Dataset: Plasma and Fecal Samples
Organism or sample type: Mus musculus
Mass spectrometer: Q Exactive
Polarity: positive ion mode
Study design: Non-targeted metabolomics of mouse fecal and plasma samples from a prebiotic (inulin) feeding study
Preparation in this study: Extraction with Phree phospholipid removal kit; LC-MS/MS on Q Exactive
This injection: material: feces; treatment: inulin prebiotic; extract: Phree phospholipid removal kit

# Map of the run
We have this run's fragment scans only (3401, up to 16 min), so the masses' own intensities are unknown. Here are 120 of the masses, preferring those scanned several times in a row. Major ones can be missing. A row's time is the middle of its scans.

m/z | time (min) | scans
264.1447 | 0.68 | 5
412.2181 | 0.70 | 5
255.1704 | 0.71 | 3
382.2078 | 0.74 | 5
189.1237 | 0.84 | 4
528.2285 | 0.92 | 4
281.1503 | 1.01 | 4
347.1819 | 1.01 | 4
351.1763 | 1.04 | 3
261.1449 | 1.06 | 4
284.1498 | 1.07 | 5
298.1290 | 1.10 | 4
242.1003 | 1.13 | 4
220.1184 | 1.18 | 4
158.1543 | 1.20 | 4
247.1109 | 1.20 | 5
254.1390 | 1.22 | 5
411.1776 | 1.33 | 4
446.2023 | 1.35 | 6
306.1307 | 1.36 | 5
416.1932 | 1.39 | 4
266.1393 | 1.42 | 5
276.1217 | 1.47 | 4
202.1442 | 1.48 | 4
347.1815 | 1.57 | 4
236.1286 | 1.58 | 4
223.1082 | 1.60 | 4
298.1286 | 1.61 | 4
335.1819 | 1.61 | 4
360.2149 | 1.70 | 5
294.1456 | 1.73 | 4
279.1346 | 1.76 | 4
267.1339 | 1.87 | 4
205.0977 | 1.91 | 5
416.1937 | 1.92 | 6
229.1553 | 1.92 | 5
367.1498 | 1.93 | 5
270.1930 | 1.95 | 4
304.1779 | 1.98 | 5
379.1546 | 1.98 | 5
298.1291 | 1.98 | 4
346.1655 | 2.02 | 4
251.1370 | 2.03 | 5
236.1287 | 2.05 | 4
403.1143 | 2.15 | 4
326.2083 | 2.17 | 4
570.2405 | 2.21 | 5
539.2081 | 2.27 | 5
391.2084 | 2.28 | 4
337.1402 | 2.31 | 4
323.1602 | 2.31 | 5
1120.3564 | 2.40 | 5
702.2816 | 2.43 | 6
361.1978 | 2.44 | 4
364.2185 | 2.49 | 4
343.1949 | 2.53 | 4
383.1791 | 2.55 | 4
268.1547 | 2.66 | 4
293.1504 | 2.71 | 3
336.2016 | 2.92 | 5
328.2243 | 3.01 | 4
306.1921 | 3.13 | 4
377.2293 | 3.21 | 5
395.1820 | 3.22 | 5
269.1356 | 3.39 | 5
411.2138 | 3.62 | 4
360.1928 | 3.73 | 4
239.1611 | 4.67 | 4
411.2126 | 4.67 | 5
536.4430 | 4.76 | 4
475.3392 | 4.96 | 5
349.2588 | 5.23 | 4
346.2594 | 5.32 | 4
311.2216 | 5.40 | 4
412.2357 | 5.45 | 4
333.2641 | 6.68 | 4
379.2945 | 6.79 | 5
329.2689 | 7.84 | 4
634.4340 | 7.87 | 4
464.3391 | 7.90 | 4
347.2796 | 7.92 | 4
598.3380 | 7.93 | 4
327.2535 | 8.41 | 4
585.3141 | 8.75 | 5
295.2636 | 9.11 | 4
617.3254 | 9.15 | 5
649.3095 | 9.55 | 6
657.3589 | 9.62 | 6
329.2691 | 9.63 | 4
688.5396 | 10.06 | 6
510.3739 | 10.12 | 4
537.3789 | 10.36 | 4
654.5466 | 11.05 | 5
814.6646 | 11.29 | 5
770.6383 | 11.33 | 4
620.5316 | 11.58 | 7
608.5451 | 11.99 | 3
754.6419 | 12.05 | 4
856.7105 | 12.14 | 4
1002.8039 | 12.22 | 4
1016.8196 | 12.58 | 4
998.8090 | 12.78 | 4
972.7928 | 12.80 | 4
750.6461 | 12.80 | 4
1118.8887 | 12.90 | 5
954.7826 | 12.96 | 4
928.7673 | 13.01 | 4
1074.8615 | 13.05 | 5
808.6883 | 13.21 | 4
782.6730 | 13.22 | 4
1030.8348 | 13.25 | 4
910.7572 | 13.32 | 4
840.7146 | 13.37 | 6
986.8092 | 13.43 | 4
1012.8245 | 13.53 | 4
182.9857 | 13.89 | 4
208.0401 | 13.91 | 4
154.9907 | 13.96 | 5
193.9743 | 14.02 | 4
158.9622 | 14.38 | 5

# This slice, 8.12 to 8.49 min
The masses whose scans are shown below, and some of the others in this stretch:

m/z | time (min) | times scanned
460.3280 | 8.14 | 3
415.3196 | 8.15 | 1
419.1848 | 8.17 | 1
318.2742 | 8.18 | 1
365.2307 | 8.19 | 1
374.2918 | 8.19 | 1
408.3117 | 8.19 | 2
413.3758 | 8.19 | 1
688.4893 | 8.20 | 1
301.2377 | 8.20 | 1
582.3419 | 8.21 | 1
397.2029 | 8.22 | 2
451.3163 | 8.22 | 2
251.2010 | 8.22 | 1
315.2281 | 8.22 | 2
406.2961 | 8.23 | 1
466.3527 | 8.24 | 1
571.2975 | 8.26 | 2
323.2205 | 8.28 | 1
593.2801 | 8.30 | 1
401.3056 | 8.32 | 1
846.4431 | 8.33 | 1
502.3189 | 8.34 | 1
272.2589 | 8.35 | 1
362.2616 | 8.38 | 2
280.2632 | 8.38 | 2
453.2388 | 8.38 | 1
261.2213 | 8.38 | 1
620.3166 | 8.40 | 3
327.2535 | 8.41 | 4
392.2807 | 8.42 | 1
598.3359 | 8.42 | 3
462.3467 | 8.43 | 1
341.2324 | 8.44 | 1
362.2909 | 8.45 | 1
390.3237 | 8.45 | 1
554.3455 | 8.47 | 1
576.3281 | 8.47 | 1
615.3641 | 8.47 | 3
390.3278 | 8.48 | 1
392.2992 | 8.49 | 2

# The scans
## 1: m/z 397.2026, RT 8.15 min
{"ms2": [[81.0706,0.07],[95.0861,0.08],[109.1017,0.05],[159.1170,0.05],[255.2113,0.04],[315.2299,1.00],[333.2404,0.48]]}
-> Ion formula probably C19H34NaO5S+. This ion alone may not settle the call.
Fragment ions: m/z 81.0706 C6H9+ | m/z 95.0861 C7H11+ | m/z 109.1017 C8H13+ | m/z 159.1170 C12H15+ | m/z 315.2299 C19H32NaO2+ (loss of H2O3S) | m/z 333.2404 C19H34NaO3+ (loss of O2S)

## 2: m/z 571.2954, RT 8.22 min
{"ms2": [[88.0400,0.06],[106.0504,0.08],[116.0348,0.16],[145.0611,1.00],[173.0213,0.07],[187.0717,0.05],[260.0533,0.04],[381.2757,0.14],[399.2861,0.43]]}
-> Fragments with one fitting formula: 145.0611 C5H9N2O3+, 116.0348 C4H6NO3+, 106.0504 C3H8NO3+, 88.0400 C3H6NO2+.

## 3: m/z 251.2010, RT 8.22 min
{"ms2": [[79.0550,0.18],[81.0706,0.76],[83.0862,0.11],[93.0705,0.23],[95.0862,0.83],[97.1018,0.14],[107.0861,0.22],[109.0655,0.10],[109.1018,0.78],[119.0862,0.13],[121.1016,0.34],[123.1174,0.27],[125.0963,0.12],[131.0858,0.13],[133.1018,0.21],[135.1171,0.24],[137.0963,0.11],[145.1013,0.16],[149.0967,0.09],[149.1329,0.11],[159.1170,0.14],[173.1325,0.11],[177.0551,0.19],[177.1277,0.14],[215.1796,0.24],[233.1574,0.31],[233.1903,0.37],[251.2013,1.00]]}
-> The ion is C16H27O2+.
Fragment ions: m/z 79.0550 C6H7+ | m/z 81.0706 C6H9+ | m/z 83.0862 C6H11+ | m/z 93.0705 C7H9+ | m/z 95.0862 C7H11+ | m/z 97.1018 C7H13+ | m/z 107.0861 C8H11+ | m/z 109.0655 C7H9O+ | m/z 109.1018 C8H13+ | m/z 119.0862 C9H11+ | m/z 121.1016 C9H13+ | m/z 123.1174 C9H15+ | m/z 125.0963 C8H13O+ | m/z 131.0858 C10H11+ | m/z 133.1018 C10H13+ | m/z 135.1171 C10H15+ | m/z 137.0963 C9H13O+ | m/z 149.0967 C10H13O+ | m/z 149.1329 C11H17+ | m/z 173.1325 C13H17+ | m/z 177.1277 C12H17O+ (loss of C4H10O) | m/z 215.1796 C16H23+ (loss of 2 H2O) | m/z 233.1903 C16H25O+ (loss of H2O) | m/z 251.2013 C16H27O2+ (precursor)

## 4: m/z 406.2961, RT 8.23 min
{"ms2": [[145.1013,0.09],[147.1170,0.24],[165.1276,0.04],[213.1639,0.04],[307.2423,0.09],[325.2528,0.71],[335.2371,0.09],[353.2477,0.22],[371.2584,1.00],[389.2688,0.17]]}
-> The ion is C24H40NO4+.
Fragment ions: m/z 145.1013 C11H13+ | m/z 147.1170 C11H15+ | m/z 165.1276 C11H17O+ | m/z 213.1639 C16H21+ | m/z 307.2423 C23H31+ | m/z 325.2528 C23H33O+ | m/z 335.2371 C24H31O+ | m/z 353.2477 C24H33O2+ (loss of 2 H2O + NH3) | m/z 371.2584 C24H35O3+ (loss of H2O + NH3) | m/z 389.2688 C24H37O4+ (loss of NH3)

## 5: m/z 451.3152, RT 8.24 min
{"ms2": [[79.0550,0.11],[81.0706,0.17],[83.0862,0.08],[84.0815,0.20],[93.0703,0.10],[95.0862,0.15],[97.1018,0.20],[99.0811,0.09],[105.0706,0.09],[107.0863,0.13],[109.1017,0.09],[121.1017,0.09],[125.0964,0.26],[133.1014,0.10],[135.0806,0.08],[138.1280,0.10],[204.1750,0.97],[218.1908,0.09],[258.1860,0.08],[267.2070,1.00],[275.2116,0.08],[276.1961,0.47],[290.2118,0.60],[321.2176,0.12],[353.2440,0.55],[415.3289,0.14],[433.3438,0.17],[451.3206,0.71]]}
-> Candidate ion formulas, none certain: C25H43N2O5+, score 0.17. Fragments with one fitting formula: 138.1280 C9H16N+, 133.1014 C10H13+, 125.0964 C8H13O+, 121.1017 C9H13+, 109.1017 C8H13+, 107.0863 C8H11+, 105.0706 C8H9+, 99.0811 C6H11O+, 97.1018 C7H13+, 95.0862 C7H11+, 93.0703 C7H9+, 84.0815 C5H10N+, 83.0862 C6H11+, 81.0706 C6H9+, 79.0550 C6H7+. Possible markers: 84.0815 (lysine or pipecolate immonium).

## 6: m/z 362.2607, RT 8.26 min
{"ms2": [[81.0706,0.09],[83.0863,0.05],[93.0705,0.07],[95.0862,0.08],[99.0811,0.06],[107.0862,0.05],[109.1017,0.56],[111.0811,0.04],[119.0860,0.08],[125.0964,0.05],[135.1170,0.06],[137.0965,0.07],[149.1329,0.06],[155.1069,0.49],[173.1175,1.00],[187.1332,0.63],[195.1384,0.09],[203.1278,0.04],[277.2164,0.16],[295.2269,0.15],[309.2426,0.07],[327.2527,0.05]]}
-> Fragments with one fitting formula: 149.1329 C11H17+, 137.0965 C9H13O+, 135.1170 C10H15+, 125.0964 C8H13O+, 119.0860 C9H11+, 109.1017 C8H13+, 99.0811 C6H11O+, 95.0862 C7H11+, 93.0705 C7H9+, 81.0706 C6H9+.

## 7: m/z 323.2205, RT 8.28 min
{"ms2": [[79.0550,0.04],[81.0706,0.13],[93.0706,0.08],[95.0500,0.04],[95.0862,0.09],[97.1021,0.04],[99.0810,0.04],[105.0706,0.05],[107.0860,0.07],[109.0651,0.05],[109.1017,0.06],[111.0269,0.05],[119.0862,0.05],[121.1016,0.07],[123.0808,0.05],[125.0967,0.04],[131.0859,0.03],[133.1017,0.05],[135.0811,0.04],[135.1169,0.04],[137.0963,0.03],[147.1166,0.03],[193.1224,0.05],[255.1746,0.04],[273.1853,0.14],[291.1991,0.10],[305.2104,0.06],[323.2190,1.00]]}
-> Neutral losses: H2O to 305.2104. Fragments with one fitting formula: 147.1166 C11H15+, 135.1169 C10H15+, 135.0811 C9H11O+, 133.1017 C10H13+, 131.0859 C10H11+, 125.0967 C8H13O+, 123.0808 C8H11O+, 121.1016 C9H13+, 119.0862 C9H11+, 109.1017 C8H13+, 109.0651 C7H9O+, 107.0860 C8H11+, 105.0706 C8H9+, 99.0810 C6H11O+, 97.1021 C7H13+, 95.0862 C7H11+, 95.0500 C6H7O+, 93.0706 C7H9+, 81.0706 C6H9+, 79.0550 C6H7+.

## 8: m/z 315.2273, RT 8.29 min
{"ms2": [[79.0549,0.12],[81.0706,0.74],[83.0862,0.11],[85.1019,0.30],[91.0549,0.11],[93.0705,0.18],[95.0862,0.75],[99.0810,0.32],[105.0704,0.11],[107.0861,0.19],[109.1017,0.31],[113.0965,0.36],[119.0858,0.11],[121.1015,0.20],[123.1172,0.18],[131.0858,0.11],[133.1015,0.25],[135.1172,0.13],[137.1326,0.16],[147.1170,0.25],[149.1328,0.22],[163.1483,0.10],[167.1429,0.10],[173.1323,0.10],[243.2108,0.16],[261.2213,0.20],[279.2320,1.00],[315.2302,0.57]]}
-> Ion formula probably C19H32NaO2+.
Fragment ions: m/z 79.0549 C6H7+ | m/z 81.0706 C6H9+ | m/z 83.0862 C6H11+ | m/z 85.1019 C6H13+ | m/z 91.0549 C7H7+ | m/z 93.0705 C7H9+ | m/z 95.0862 C7H11+ | m/z 99.0810 C6H11O+ | m/z 105.0704 C8H9+ | m/z 107.0861 C8H11+ | m/z 109.1017 C8H13+ | m/z 113.0965 C7H13O+ | m/z 119.0858 C9H11+ | m/z 121.1015 C9H13+ | m/z 123.1172 C9H15+ | m/z 131.0858 C10H11+ | m/z 133.1015 C10H13+ | m/z 135.1172 C10H15+ | m/z 137.1326 C10H17+ | m/z 147.1170 C11H15+ | m/z 149.1328 C11H17+ | m/z 163.1483 C12H19+ | m/z 167.1429 C11H19O+ | m/z 173.1323 C13H17+ | m/z 243.2108 C18H27+ | m/z 261.2213 C18H29O+ (loss of CH3NaO) | m/z 279.2320 C18H31O2+ (loss of CHNa) | m/z 315.2302 C19H32NaO2+ (precursor)

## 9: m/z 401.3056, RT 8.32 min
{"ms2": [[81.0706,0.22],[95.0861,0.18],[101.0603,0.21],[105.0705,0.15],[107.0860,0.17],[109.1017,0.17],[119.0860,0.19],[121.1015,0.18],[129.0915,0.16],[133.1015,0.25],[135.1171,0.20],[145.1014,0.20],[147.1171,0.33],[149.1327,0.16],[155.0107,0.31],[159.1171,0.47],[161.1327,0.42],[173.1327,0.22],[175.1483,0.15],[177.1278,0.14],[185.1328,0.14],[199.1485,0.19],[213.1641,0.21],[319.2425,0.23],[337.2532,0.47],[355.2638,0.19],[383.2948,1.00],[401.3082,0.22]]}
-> Tentatively CCOC(=O)CCC(C)C1CCC2C3C(O)C(O)C4CC(O)CCC4(C)C3CCC12C (C26H44O5, [M+H-2H2O]+).
Fragment ions: m/z 81.0706 C6H9+ | m/z 95.0861 C7H11+ | m/z 101.0603 C5H9O2+ | m/z 105.0705 C8H9+ | m/z 107.0860 C8H11+ | m/z 109.1017 C8H13+ | m/z 119.0860 C9H11+ | m/z 121.1015 C9H13+ | m/z 129.0915 C7H13O2+ | m/z 133.1015 C10H13+ | m/z 135.1171 C10H15+ | m/z 145.1014 C11H13+ | m/z 147.1171 C11H15+ | m/z 149.1327 C11H17+ | m/z 159.1171 C12H15+ | m/z 161.1327 C12H17+ | m/z 173.1327 C13H17+ | m/z 175.1483 C13H19+ | m/z 177.1278 C12H17O+ | m/z 185.1328 C14H17+ | m/z 199.1485 C15H19+ | m/z 213.1641 C16H21+ | m/z 319.2425 C24H31+ | m/z 337.2532 C24H33O+ | m/z 355.2638 C24H35O2+ (loss of C2H6O) | m/z 383.2948 C26H39O2+ (loss of H2O) | m/z 401.3082 C26H41O3+ (precursor)
Ranked candidates: CCOC(=O)CCC(C)C1CCC2C3C(O)C(O)C4CC(O)CCC4(C)C3CCC12C as [M+H-2H2O]+: 0.56 | CCOC(=O)CCC(C)C1CCC2C3C=CC4=CC(O)CCC4(C)C3CCC12C as [M+H]+: 0.04 | not listed: 0.40

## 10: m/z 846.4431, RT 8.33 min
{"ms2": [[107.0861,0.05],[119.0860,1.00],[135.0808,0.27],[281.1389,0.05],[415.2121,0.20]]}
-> Fragments with one fitting formula: 135.0808 C9H11O+, 119.0860 C9H11+, 107.0861 C8H11+.

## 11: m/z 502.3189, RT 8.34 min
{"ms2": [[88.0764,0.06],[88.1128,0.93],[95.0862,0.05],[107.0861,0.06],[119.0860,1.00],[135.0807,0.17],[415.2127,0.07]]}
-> Candidate ion formulas, none certain: C29H44NO6+, score 0.20; C26H48NO6S+, score 0.08. Fragments with one fitting formula: 135.0807 C9H11O+, 119.0860 C9H11+, 107.0861 C8H11+, 88.1128 C5H14N+, 88.0764 C4H10NO+.

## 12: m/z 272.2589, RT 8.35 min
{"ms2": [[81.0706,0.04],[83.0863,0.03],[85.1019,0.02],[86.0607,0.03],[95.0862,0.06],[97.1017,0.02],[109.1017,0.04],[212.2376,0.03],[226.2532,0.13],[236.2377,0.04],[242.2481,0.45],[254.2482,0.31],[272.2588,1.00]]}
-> Tentatively 3-dehydrohexadecasphinganine, CCCCCCCCCCCCCC(=O)C(N)CO or a related isomer (C16H33NO2, [M+H]+).
Fragment ions: m/z 81.0706 C6H9+ | m/z 83.0863 C6H11+ | m/z 85.1019 C6H13+ | m/z 86.0607 C4H8NO+ | m/z 95.0862 C7H11+ | m/z 97.1017 C7H13+ | m/z 109.1017 C8H13+ | m/z 212.2376 C14H30N+ (loss of C2H4O2) | m/z 226.2532 C15H32N+ (loss of CH2O2) | m/z 236.2377 C16H30N+ (loss of 2 H2O) | m/z 242.2481 C15H32NO+ (loss of CH2O) | m/z 254.2482 C16H32NO+ (loss of H2O) | m/z 272.2588 C16H34NO2+ (precursor)

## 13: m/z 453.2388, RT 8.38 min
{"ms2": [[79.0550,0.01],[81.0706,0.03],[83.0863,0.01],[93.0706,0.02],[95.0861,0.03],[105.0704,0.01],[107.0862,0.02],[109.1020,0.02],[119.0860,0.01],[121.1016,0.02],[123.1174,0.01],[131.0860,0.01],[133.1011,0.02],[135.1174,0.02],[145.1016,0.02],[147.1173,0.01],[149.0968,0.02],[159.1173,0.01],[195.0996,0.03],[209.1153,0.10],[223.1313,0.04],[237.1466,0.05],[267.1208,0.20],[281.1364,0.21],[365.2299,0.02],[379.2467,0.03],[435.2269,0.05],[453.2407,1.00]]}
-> Candidate ion formulas, none certain: C22H39NaO6P+, score 0.37; C23H39ClNaO5+, score 0.13. Fragments with one fitting formula: 159.1173 C12H15+, 149.0968 C10H13O+, 147.1173 C11H15+, 145.1016 C11H13+, 135.1174 C10H15+, 133.1011 C10H13+, 131.0860 C10H11+, 123.1174 C9H15+, 121.1016 C9H13+, 119.0860 C9H11+, 109.1020 C8H13+, 107.0862 C8H11+, 105.0704 C8H9+, 95.0861 C7H11+, 93.0706 C7H9+, 83.0863 C6H11+, 81.0706 C6H9+, 79.0550 C6H7+.

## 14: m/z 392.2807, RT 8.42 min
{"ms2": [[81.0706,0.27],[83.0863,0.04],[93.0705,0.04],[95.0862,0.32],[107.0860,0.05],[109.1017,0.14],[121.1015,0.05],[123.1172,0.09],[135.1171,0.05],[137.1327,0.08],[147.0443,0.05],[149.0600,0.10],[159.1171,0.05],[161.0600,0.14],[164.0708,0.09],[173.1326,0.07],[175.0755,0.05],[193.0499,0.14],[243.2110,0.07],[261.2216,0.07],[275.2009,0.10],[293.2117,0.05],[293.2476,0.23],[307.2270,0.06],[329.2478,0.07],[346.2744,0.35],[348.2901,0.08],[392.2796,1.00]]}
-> Ion formula probably C23H38NO4+.
Fragment ions: m/z 81.0706 C6H9+ | m/z 83.0863 C6H11+ | m/z 93.0705 C7H9+ | m/z 95.0862 C7H11+ | m/z 107.0860 C8H11+ | m/z 109.1017 C8H13+ | m/z 121.1015 C9H13+ | m/z 123.1172 C9H15+ | m/z 135.1171 C10H15+ | m/z 137.1327 C10H17+ | m/z 147.0443 C9H7O2+ | m/z 149.0600 C9H9O2+ | m/z 159.1171 C12H15+ | m/z 161.0600 C10H9O2+ | m/z 164.0708 C9H10NO2+ | m/z 173.1326 C13H17+ | m/z 175.0755 C11H11O2+ | m/z 193.0499 C10H9O4+ | m/z 243.2110 C18H27+ | m/z 261.2216 C18H29O+ | m/z 275.2009 C18H27O2+ | m/z 293.2117 C18H29O3+ (loss of C5H9NO) | m/z 293.2476 C19H33O2+ (loss of C4H5NO2) | m/z 307.2270 C19H31O3+ (loss of C4H7NO) | m/z 329.2478 C22H33O2+ (loss of CH5NO2) | m/z 346.2744 C22H36NO2+ (loss of CH2O2) | m/z 348.2901 C22H38NO2+ (loss of CO2) | m/z 392.2796 C23H38NO4+ (precursor)

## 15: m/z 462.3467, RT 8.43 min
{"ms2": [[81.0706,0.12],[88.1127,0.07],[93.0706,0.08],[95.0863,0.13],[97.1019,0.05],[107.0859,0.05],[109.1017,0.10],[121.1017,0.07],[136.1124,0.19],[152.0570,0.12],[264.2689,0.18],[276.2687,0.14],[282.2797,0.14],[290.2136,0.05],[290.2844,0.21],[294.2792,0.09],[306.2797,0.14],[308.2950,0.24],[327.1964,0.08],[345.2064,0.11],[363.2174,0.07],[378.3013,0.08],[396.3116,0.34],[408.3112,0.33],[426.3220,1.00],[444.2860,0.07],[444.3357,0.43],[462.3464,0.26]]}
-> Neutral losses: H2O to 444.3357. Fragments with one fitting formula: 136.1124 C9H14N+, 121.1017 C9H13+, 109.1017 C8H13+, 107.0859 C8H11+, 97.1019 C7H13+, 95.0863 C7H11+, 93.0706 C7H9+, 88.1127 C5H14N+, 81.0706 C6H9+.

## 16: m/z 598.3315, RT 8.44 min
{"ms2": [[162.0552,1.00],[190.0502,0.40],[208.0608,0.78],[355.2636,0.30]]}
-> Candidate ion formulas, none certain: C33H48N3O5S+, score 0.16.

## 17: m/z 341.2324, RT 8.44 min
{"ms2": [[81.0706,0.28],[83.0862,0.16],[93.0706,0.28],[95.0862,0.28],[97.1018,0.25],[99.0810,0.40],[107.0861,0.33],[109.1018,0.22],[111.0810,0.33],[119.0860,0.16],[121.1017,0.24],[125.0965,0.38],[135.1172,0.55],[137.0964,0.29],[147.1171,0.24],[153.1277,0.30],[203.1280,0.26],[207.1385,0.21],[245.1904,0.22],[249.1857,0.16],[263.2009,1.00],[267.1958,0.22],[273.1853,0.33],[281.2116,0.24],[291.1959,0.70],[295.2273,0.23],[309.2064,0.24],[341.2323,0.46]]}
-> Ion formula probably C19H33O5+.
Fragment ions: m/z 81.0706 C6H9+ | m/z 83.0862 C6H11+ | m/z 93.0706 C7H9+ | m/z 95.0862 C7H11+ | m/z 97.1018 C7H13+ | m/z 99.0810 C6H11O+ | m/z 107.0861 C8H11+ | m/z 109.1018 C8H13+ | m/z 111.0810 C7H11O+ | m/z 119.0860 C9H11+ | m/z 121.1017 C9H13+ | m/z 125.0965 C8H13O+ | m/z 135.1172 C10H15+ | m/z 137.0964 C9H13O+ | m/z 147.1171 C11H15+ | m/z 153.1277 C10H17O+ | m/z 203.1280 C10H19O4+ | m/z 207.1385 C13H19O2+ | m/z 245.1904 C17H25O+ | m/z 249.1857 C16H25O2+ (loss of C3H8O3) | m/z 263.2009 C17H27O2+ (loss of C2H6O3) | m/z 267.1958 C16H27O3+ (loss of C3H6O2) | m/z 273.1853 C18H25O2+ | m/z 281.2116 C17H29O3+ (loss of C2H4O2) | m/z 291.1959 C18H27O3+ | m/z 295.2273 C18H31O3+ (loss of CH2O2) | m/z 309.2064 C18H29O4+ (loss of CH4O) | m/z 341.2323 C19H33O5+ (precursor)

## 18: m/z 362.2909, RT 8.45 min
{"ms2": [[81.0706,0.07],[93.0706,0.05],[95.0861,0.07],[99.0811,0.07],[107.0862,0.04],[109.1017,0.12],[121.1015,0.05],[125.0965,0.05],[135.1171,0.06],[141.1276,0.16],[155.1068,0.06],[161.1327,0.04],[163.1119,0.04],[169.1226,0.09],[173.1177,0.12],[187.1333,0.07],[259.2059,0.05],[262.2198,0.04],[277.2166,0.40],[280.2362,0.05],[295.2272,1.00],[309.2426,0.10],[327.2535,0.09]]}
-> C19H40NO5+; most likely C19H36O5 as [M+NH4]+. No structure assigned.
Fragment ions: m/z 81.0706 C6H9+ | m/z 93.0706 C7H9+ | m/z 95.0861 C7H11+ | m/z 99.0811 C6H11O+ | m/z 107.0862 C8H11+ | m/z 109.1017 C8H13+ | m/z 121.1015 C9H13+ | m/z 125.0965 C8H13O+ | m/z 135.1171 C10H15+ | m/z 141.1276 C9H17O+ | m/z 155.1068 C9H15O2+ | m/z 161.1327 C12H17+ | m/z 163.1119 C11H15O+ | m/z 169.1226 C10H17O2+ | m/z 173.1177 C9H17O3+ | m/z 187.1333 C10H19O3+ | m/z 259.2059 C18H27O+ | m/z 277.2166 C18H29O2+ | m/z 295.2272 C18H31O3+ | m/z 309.2426 C19H33O3+ (loss of 2 H2O + NH3) | m/z 327.2535 C19H35O4+ (loss of H2O + NH3)

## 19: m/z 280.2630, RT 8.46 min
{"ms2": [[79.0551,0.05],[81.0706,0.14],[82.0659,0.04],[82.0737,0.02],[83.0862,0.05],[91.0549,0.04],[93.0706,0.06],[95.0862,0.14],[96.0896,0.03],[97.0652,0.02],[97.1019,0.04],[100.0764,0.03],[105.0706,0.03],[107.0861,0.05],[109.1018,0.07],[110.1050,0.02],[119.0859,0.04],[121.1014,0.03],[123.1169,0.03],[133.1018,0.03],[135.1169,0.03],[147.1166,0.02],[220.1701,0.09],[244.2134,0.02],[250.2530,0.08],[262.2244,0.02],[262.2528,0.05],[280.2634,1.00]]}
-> Tentatively the lipid SPB 18:2;O2 (C18H35NO2, [M+H-H2O]+).
Fragment ions: m/z 79.0551 C6H7+ | m/z 81.0706 C6H9+ | m/z 82.0659 C5H8N+ | m/z 83.0862 C6H11+ | m/z 91.0549 C7H7+ | m/z 93.0706 C7H9+ | m/z 95.0862 C7H11+ | m/z 97.0652 C6H9O+ | m/z 97.1019 C7H13+ | m/z 100.0764 C5H10NO+ | m/z 105.0706 C8H9+ | m/z 107.0861 C8H11+ | m/z 109.1018 C8H13+ | m/z 119.0859 C9H11+ | m/z 121.1014 C9H13+ | m/z 123.1169 C9H15+ | m/z 133.1018 C10H13+ | m/z 135.1169 C10H15+ | m/z 147.1166 C11H15+ | m/z 250.2530 C17H32N+ (loss of CH2O) | m/z 262.2528 C18H32N+ (loss of H2O) | m/z 280.2634 C18H34NO+ (precursor)

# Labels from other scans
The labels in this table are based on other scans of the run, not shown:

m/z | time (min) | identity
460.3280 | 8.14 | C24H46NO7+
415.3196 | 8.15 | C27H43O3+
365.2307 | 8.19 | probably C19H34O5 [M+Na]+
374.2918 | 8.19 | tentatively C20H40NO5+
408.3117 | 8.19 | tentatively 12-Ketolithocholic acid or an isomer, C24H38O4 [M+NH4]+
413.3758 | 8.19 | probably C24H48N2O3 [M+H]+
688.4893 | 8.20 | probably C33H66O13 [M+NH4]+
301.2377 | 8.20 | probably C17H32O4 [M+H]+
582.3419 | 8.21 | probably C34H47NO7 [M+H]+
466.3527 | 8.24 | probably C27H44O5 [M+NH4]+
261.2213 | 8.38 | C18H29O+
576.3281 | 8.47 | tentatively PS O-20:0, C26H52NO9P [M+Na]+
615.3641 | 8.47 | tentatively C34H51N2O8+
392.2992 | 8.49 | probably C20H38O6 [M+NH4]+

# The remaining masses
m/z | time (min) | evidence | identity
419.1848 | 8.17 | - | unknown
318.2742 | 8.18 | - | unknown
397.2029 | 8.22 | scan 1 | tentatively C19H34NaO5S+
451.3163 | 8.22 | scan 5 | unknown
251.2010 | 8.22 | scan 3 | C16H27O2+
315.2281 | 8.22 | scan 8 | tentatively C19H32NaO2+
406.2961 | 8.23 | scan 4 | C24H40NO4+
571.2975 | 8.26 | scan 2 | unknown
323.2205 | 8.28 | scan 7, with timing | probably [M+Na]+ of the molecule that gives 301.2377 (C17H32O4)
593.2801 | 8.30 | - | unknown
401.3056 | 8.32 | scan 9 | tentatively CCOC(=O)CCC(C)C1CCC2C3C(O)C(O)C4CC(O)CCC4(C)C3CCC12C, C26H44O5 [M+H-2H2O]+
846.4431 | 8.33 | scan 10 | unknown
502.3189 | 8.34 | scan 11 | unknown
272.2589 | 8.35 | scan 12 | tentatively 3-dehydrohexadecasphinganine or an isomer, C16H33NO2 [M+H]+
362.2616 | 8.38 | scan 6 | unknown
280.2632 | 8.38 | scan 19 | tentatively SPB 18:2;O2, C18H35NO2 [M+H-H2O]+
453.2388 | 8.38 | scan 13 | unknown
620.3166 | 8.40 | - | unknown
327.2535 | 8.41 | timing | probably [M+H-H2O]+ of the molecule that gives 362.2909 (C19H36O5)
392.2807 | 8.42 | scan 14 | tentatively C23H38NO4+
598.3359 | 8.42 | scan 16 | unknown
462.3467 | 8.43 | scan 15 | unknown
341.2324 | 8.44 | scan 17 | tentatively C19H33O5+
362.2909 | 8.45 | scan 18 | probably C19H36O5 [M+NH4]+
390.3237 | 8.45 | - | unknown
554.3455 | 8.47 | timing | probably [M+H]+ of the molecule that gives 576.3281 (tentatively PS O-20:0)
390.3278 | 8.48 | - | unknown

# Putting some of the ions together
- At 8.20 min, 2 masses probably come from one molecule, C17H32O4: 301.2377 [M+H]+ and 323.2205 [M+Na]+.
- At 8.45 min, 2 masses probably come from one molecule, C19H36O5: 362.2909 [M+NH4]+ and 327.2535 [M+H-H2O]+.
- At 8.47 min, 2 masses probably come from one molecule, tentatively PS O-20:0 (C26H52NO9P): 576.3281 [M+Na]+ and 554.3455 [M+H]+.